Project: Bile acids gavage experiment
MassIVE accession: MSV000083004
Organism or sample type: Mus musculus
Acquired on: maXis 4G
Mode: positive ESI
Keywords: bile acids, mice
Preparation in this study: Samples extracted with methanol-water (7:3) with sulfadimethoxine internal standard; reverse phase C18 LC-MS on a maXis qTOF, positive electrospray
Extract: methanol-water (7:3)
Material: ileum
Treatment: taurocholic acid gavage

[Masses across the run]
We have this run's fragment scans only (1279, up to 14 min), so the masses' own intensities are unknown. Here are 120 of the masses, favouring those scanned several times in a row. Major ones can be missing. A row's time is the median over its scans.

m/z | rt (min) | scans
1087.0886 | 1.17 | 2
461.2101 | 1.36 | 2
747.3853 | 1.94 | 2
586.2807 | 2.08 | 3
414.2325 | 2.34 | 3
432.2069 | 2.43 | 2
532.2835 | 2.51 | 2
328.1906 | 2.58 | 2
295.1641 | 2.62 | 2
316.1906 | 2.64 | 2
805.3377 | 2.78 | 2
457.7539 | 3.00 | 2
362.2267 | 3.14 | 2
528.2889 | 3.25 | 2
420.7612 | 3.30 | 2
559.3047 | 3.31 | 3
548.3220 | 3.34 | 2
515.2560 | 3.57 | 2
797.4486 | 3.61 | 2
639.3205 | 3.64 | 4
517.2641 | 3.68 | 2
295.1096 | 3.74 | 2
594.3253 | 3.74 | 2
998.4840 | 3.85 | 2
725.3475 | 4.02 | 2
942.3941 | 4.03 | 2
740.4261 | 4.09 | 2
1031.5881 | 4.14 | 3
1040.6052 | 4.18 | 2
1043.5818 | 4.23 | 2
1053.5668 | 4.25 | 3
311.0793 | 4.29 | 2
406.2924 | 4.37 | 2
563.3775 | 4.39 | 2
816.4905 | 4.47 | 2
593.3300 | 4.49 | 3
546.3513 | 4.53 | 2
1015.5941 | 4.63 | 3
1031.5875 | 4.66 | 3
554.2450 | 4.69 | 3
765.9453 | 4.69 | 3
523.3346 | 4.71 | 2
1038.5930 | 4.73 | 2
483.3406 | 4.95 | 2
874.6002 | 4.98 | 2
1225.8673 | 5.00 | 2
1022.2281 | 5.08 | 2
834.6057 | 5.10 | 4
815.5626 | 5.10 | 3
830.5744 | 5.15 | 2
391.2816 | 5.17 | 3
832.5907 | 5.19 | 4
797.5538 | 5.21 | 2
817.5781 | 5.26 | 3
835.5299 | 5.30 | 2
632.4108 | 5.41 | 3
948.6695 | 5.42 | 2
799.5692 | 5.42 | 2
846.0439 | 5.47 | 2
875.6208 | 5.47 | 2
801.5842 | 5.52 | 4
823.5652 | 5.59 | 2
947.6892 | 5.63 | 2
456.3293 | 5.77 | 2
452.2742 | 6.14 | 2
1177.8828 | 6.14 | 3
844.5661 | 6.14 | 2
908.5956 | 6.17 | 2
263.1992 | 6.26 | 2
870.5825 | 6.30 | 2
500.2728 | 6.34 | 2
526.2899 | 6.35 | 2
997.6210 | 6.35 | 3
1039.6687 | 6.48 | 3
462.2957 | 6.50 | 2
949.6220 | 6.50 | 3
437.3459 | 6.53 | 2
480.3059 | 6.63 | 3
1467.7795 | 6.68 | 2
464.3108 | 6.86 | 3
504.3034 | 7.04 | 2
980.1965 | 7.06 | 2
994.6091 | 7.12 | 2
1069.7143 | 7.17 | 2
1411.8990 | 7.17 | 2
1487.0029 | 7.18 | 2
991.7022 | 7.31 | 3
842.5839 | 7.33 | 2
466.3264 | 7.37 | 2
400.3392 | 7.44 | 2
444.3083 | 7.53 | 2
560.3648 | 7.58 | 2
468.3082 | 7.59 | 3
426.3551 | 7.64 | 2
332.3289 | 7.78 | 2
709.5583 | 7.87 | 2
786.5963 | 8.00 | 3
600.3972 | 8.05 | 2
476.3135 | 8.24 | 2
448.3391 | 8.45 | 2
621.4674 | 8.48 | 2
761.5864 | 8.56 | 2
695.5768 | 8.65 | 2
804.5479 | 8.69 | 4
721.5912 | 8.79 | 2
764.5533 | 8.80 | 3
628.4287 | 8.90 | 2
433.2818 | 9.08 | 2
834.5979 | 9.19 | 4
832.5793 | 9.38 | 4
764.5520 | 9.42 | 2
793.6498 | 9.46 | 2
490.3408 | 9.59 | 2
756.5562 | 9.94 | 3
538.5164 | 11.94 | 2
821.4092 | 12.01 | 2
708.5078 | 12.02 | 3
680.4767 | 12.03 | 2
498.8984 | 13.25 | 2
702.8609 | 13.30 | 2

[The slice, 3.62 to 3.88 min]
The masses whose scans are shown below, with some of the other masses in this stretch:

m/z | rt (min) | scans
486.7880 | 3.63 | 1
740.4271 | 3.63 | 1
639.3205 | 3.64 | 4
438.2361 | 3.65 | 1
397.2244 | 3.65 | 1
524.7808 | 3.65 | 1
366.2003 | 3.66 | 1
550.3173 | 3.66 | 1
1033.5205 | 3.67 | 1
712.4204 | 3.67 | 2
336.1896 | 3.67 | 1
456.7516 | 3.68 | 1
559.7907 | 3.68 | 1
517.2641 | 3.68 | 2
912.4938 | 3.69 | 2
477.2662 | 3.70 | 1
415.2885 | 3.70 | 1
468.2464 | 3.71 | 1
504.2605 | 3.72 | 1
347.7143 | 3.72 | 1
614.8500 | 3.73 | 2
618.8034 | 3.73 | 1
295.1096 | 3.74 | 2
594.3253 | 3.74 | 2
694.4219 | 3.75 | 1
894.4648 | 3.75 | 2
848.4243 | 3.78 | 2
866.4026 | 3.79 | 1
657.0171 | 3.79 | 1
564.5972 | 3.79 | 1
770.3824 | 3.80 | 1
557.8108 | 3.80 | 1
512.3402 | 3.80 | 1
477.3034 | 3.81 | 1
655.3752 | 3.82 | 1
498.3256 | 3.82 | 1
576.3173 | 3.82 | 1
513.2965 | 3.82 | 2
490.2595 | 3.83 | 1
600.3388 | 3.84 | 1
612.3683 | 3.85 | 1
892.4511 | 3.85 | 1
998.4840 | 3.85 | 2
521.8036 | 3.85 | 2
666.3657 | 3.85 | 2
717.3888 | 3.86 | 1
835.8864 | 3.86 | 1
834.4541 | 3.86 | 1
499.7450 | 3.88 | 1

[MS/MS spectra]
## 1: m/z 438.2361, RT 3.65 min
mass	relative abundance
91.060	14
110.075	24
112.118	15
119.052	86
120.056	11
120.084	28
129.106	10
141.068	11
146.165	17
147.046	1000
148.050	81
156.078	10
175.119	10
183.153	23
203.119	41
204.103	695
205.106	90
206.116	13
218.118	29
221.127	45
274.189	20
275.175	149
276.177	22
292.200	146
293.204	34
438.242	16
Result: The ion is C25H32N3O4+. This scan alone may not settle the call. Much of the strong signal is not assigned to this ion.

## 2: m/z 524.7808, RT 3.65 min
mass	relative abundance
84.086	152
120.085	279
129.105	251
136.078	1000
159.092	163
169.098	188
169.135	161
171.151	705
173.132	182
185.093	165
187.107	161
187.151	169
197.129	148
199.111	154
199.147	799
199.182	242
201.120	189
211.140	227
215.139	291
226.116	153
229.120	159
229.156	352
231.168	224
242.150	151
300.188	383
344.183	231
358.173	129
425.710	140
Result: Fragments with one fitting formula: 173.132 C13H17+, 169.098 C8H13N2O2+, 159.092 C10H11N2+. Possible markers: 159.092 (tryptophan immonium).

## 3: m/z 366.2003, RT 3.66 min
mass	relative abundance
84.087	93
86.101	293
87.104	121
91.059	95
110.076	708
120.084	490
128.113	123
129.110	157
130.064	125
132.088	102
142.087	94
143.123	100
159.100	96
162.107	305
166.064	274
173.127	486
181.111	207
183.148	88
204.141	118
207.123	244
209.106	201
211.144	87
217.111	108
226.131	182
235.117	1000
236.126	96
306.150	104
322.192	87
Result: Ion formula probably C18H28N3O5+.

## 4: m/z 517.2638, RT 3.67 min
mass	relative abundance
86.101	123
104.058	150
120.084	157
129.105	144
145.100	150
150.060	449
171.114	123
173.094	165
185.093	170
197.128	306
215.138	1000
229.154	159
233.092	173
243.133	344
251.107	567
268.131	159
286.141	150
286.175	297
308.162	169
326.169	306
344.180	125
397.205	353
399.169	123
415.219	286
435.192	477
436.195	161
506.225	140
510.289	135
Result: Ion formula probably C26H37N4O7+. Another ion of the same compound would help confirm this.

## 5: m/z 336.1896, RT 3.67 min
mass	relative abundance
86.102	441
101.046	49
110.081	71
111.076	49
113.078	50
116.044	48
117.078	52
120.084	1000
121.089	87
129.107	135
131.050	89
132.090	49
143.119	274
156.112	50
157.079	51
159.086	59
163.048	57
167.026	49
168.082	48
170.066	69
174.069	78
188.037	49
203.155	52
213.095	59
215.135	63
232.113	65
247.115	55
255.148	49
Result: C17H26N3O4+; most likely C17H25N3O4 as [M+H]+. No structure assigned. Much of the strong signal is not assigned to this ion.

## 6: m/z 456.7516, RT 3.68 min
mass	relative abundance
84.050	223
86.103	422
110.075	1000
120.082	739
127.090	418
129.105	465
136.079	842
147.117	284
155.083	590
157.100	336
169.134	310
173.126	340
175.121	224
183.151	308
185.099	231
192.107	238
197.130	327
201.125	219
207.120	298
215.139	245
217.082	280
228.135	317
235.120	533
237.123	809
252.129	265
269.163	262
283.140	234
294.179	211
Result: Fragments with one fitting formula: 169.134 C9H17N2O+, 147.117 C11H15+.

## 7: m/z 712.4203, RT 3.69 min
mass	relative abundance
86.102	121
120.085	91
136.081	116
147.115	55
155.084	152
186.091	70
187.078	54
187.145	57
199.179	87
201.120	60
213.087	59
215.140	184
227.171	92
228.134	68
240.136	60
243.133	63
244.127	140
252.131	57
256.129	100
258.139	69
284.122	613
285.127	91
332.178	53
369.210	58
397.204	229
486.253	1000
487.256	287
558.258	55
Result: C33H58N7O10+; most likely C33H57N7O10 as [M+H]+. No structure assigned.
Peak formulas, by exact mass: 486.253 = C16H36N7O10+; 397.204 = C13H29N6O8+; 369.210 = C12H29N6O7+; 332.178 = C9H26N5O8+; 256.129 = C11H18N3O4+; 252.131 = C7H18N5O5+; 244.127 = C8H16N6O3+•; 228.134 = C10H18N3O3+; 215.140 = C10H19N2O3+; 213.087 = C9H13N2O4+; 187.145 = C9H19N2O2+; 186.091 = C12H12NO+

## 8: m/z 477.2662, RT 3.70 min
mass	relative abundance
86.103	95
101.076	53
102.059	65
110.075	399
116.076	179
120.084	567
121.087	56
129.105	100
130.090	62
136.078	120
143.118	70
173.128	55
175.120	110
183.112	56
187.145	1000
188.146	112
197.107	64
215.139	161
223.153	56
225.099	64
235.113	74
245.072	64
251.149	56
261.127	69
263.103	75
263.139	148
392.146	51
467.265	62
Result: Ion formula probably C24H37N4O6+. This scan alone may not settle the call. Much of the strong signal is not assigned to this ion.

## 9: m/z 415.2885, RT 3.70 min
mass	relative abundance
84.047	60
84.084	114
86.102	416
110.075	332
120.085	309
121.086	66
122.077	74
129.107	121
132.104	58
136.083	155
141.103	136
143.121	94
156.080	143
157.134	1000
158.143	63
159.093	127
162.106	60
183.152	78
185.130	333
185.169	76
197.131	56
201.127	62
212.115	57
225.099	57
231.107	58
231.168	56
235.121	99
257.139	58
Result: Ion formula probably C20H39N4O5+.
Peak formulas, by exact mass: 257.139 = C13H21O5+ (loss of C7H18N4); 225.099 = C9H13N4O3+; 201.127 = C14H17O+; 185.130 = C9H17N2O2+; 157.134 = C8H17N2O+; 156.080 = C11H10N+; 141.103 = C7H13N2O+

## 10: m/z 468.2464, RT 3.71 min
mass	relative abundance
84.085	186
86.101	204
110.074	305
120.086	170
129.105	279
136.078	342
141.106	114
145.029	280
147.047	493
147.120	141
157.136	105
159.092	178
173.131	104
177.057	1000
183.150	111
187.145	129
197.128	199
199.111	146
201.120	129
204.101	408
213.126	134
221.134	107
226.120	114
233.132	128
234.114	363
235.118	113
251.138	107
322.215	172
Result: [M+H]+ of C26H33N3O5; a weak lead is COc1cc(C=CC(=O)NCCCCNCCCNC(=O)C=Cc2ccc(O)cc2)ccc1O or something close to it.

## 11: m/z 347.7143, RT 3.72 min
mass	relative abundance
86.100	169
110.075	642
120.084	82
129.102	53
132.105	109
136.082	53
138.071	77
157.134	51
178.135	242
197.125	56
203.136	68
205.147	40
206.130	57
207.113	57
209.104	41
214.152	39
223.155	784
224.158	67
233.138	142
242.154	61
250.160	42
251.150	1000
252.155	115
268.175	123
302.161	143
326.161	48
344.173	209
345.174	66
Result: Fragments with one fitting formula: 129.102 C6H13N2O+.

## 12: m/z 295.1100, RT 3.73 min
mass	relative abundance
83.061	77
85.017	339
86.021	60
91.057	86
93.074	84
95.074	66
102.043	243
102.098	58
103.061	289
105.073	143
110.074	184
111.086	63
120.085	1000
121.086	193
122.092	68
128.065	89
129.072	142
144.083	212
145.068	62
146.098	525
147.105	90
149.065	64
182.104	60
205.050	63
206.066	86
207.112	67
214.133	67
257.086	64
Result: Fragments with one fitting formula: 83.061 C4H7N2+.

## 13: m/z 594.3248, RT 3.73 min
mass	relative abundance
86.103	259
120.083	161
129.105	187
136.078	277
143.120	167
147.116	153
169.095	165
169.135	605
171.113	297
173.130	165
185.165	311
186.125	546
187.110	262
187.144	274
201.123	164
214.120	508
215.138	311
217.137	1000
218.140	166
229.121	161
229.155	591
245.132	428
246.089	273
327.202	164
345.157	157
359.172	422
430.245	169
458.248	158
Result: Fragments with one fitting formula: 171.113 C8H15N2O2+.

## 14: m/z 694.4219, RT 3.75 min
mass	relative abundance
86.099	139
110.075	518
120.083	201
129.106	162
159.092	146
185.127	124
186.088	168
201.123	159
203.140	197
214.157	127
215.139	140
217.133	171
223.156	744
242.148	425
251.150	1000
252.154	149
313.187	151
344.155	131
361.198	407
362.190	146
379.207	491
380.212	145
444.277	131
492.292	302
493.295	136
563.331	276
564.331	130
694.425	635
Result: C32H56N9O8+; most likely C32H55N9O8 as [M+H]+. No structure assigned.
Peak formulas, by exact mass: 694.425 = precursor; 563.331 = C26H43N8O6+ (loss of C6H13NO2); 492.292 = C23H38N7O5+; 444.277 = C15H38N7O8+; 344.155 = C11H20N8O5+•; 223.156 = C11H19N4O+; 217.133 = C13H17N2O+; 215.139 = C10H19N2O3+; 203.140 = C9H19N2O3+; 201.123 = C9H17N2O3+; 186.088 = C7H12N3O3+; 159.092 = C10H11N2+

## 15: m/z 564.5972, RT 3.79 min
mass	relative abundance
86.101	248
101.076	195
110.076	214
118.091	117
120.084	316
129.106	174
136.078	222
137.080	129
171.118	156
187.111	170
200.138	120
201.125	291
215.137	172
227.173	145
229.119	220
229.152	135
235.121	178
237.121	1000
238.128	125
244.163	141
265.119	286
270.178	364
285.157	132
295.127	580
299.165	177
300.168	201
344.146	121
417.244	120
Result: Fragments with one fitting formula: 171.118 C13H15+.

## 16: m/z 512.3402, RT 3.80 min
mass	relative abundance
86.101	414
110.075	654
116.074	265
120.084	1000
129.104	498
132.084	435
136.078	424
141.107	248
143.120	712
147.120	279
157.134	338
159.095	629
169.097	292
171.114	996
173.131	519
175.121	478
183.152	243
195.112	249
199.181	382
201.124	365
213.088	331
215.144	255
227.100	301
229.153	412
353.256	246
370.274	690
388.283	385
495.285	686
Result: Ion formula probably C25H46N5O6+. This scan alone may not settle the call.

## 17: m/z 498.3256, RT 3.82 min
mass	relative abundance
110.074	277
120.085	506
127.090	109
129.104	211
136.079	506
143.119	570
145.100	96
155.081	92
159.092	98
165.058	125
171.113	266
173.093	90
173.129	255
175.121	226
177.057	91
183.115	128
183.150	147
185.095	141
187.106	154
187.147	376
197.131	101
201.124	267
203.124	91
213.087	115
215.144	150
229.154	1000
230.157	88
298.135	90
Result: Ion formula probably C24H44N5O6+.
Peak formulas, by exact mass: 229.154 = C11H21N2O3+; 215.144 = C15H19O+; 213.087 = C9H13N2O4+; 201.124 = C9H17N2O3+; 185.095 = C11H11N3+•; 183.150 = C10H19N2O+; 173.129 = C8H17N2O2+; 173.093 = C7H13N2O3+; 171.113 = C8H15N2O2+; 165.058 = C12H7N+•; 159.092 = C10H11N2+; 155.081 = C7H11N2O2+

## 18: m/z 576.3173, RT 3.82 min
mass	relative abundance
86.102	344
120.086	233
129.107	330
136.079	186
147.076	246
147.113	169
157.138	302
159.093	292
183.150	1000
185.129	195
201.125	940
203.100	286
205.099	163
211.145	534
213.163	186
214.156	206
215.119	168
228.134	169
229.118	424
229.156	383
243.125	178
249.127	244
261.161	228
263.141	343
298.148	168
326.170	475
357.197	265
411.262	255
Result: Fragments with one fitting formula: 147.113 C6H15N2O2+, 147.076 C5H11N2O3+.

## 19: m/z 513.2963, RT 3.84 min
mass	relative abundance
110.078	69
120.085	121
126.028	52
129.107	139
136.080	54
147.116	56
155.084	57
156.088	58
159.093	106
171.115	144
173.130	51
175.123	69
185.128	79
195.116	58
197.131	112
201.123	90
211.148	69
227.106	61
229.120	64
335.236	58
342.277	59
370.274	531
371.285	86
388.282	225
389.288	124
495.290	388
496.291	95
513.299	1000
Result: Ion formula probably C26H45N2O6S+.
Peak formulas, by exact mass: 513.299 = precursor; 495.290 = C26H43N2O5S+ (loss of H2O); 389.288 = C25H41OS+ (loss of CH4N2O5); 370.274 = C24H36NO2+; 211.148 = C16H19+; 201.123 = C9H17N2O3+; 195.116 = C7H19N2O2S+; 185.128 = C9H17N2O2+; 175.123 = C11H15N2+; 136.080 = C5H14NOS+; 120.085 = C5H14NS+

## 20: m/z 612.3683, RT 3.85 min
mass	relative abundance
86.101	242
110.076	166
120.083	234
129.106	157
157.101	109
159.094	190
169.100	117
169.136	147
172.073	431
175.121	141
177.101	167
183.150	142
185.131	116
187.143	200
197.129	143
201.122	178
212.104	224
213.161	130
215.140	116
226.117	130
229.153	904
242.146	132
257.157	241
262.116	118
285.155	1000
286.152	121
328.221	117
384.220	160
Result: C28H50N7O8+; most likely C28H49N7O8 as [M+H]+. No structure assigned. This scan alone may not settle the call.
Peak formulas, by exact mass: 384.220 = C12H30N7O7+; 328.221 = C14H28N6O3+•; 286.152 = C11H20N5O4+; 285.155 = C11H25O8+; 257.157 = C6H21N6O5+; 242.146 = C6H20N5O5+; 213.161 = C11H21N2O2+; 212.104 = C9H14N3O3+; 197.129 = C10H17N2O2+; 183.150 = C10H19N2O+; 177.101 = C8H11N5+•; 169.100 = C13H13+; 157.101 = C12H13+

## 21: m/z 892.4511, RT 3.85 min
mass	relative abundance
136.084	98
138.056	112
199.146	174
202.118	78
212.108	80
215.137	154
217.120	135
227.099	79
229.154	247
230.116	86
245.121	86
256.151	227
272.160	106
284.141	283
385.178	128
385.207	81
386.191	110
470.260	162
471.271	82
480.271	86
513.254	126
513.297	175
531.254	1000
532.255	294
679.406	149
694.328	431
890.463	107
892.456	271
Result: [M+H]+ of C44H61N9O11; a weak lead is CC(C)C(N)C(=O)NC(C(=O)NC(Cc1ccc(O)cc1)C(=O)N1CCCC1C(=O)NC(Cc1c[nH]c2ccccc12)C(=O)NC(C(=O)NC(CCC(N)=O)C(=O)O)C(C)O)C(C)C or something close to it.
Peak formulas, by exact mass: 892.456 = precursor; 513.254 = C18H37N6O11+; 385.207 = C16H33O10+; 272.160 = C12H22N3O4+; 230.116 = C10H12N7+; 229.154 = C11H21N2O3+; 217.120 = C10H13N6+; 212.108 = C14H14NO+
Chance of each structure for C44H61N9O11 [M+H]+: CC(C)C(N)C(=O)NC(C(=O)NC(Cc1ccc(O)cc1)C(=O)N1CCCC1C(=O)NC(Cc1c[nH]c2ccccc12)C(=O)NC(C(=O)NC(CCC(N)=O)C(=O)O)C(C)O)C(C)C 0.40; CC(C)C(N)C(=O)NC(C(=O)NC(Cc1ccc(O)cc1)C(=O)N1CCCC1C(=O)NC(Cc1c[nH]c2ccccc12)C(=O)NC(C(=O)NC(CCC(=O)O)C(N)=O)C(C)O)C(C)C (in silico) 0.05; other 0.55

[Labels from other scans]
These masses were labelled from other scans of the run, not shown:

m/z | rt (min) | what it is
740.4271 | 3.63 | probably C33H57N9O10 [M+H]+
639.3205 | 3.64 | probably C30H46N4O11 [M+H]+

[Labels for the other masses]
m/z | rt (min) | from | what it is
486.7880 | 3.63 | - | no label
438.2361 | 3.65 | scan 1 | probably C25H32N3O4+ (the spectrum may be mixed)
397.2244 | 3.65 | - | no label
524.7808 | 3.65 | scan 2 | no label
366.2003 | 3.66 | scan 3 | tentatively C18H28N3O5+
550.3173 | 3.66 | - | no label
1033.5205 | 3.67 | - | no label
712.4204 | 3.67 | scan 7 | probably C33H57N7O10 [M+H]+
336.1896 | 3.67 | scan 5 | probably C17H25N3O4 [M+H]+ (the spectrum may be mixed)
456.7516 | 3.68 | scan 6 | no label
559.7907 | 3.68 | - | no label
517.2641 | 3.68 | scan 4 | tentatively C26H37N4O7+
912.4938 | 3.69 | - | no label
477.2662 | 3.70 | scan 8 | tentatively C24H37N4O6+ (the spectrum may be mixed)
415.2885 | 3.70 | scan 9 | tentatively C20H39N4O5+
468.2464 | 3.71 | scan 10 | tentatively COc1cc(C=CC(=O)NCCCCNCCCNC(=O)C=Cc2ccc(O)cc2)ccc1O or an isomer, C26H33N3O5 [M+H]+
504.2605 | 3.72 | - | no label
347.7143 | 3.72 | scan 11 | no label
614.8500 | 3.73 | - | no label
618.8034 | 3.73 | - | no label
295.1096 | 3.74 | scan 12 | no label
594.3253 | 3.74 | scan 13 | no label
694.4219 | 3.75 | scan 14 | probably C32H55N9O8 [M+H]+
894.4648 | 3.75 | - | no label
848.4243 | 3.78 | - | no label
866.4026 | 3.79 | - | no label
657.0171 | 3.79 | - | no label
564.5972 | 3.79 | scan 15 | no label
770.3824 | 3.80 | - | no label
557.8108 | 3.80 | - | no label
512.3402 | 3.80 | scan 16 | tentatively C25H46N5O6+
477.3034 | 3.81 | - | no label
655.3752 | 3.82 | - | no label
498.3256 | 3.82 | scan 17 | tentatively C24H44N5O6+
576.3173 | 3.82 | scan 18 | no label
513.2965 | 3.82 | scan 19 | tentatively C26H45N2O6S+
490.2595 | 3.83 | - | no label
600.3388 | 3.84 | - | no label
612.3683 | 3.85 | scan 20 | probably C28H49N7O8 [M+H]+
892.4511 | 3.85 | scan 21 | tentatively CC(C)C(N)C(=O)NC(C(=O)NC(Cc1ccc(O)cc1)C(=O)N1CCCC1C(=O)NC(Cc1c[nH]c2ccccc12)C(=O)NC(C(=O)NC(CCC(N)=O)C(=O)O)C(C)O)C(C)C or an isomer, C44H61N9O11 [M+H]+
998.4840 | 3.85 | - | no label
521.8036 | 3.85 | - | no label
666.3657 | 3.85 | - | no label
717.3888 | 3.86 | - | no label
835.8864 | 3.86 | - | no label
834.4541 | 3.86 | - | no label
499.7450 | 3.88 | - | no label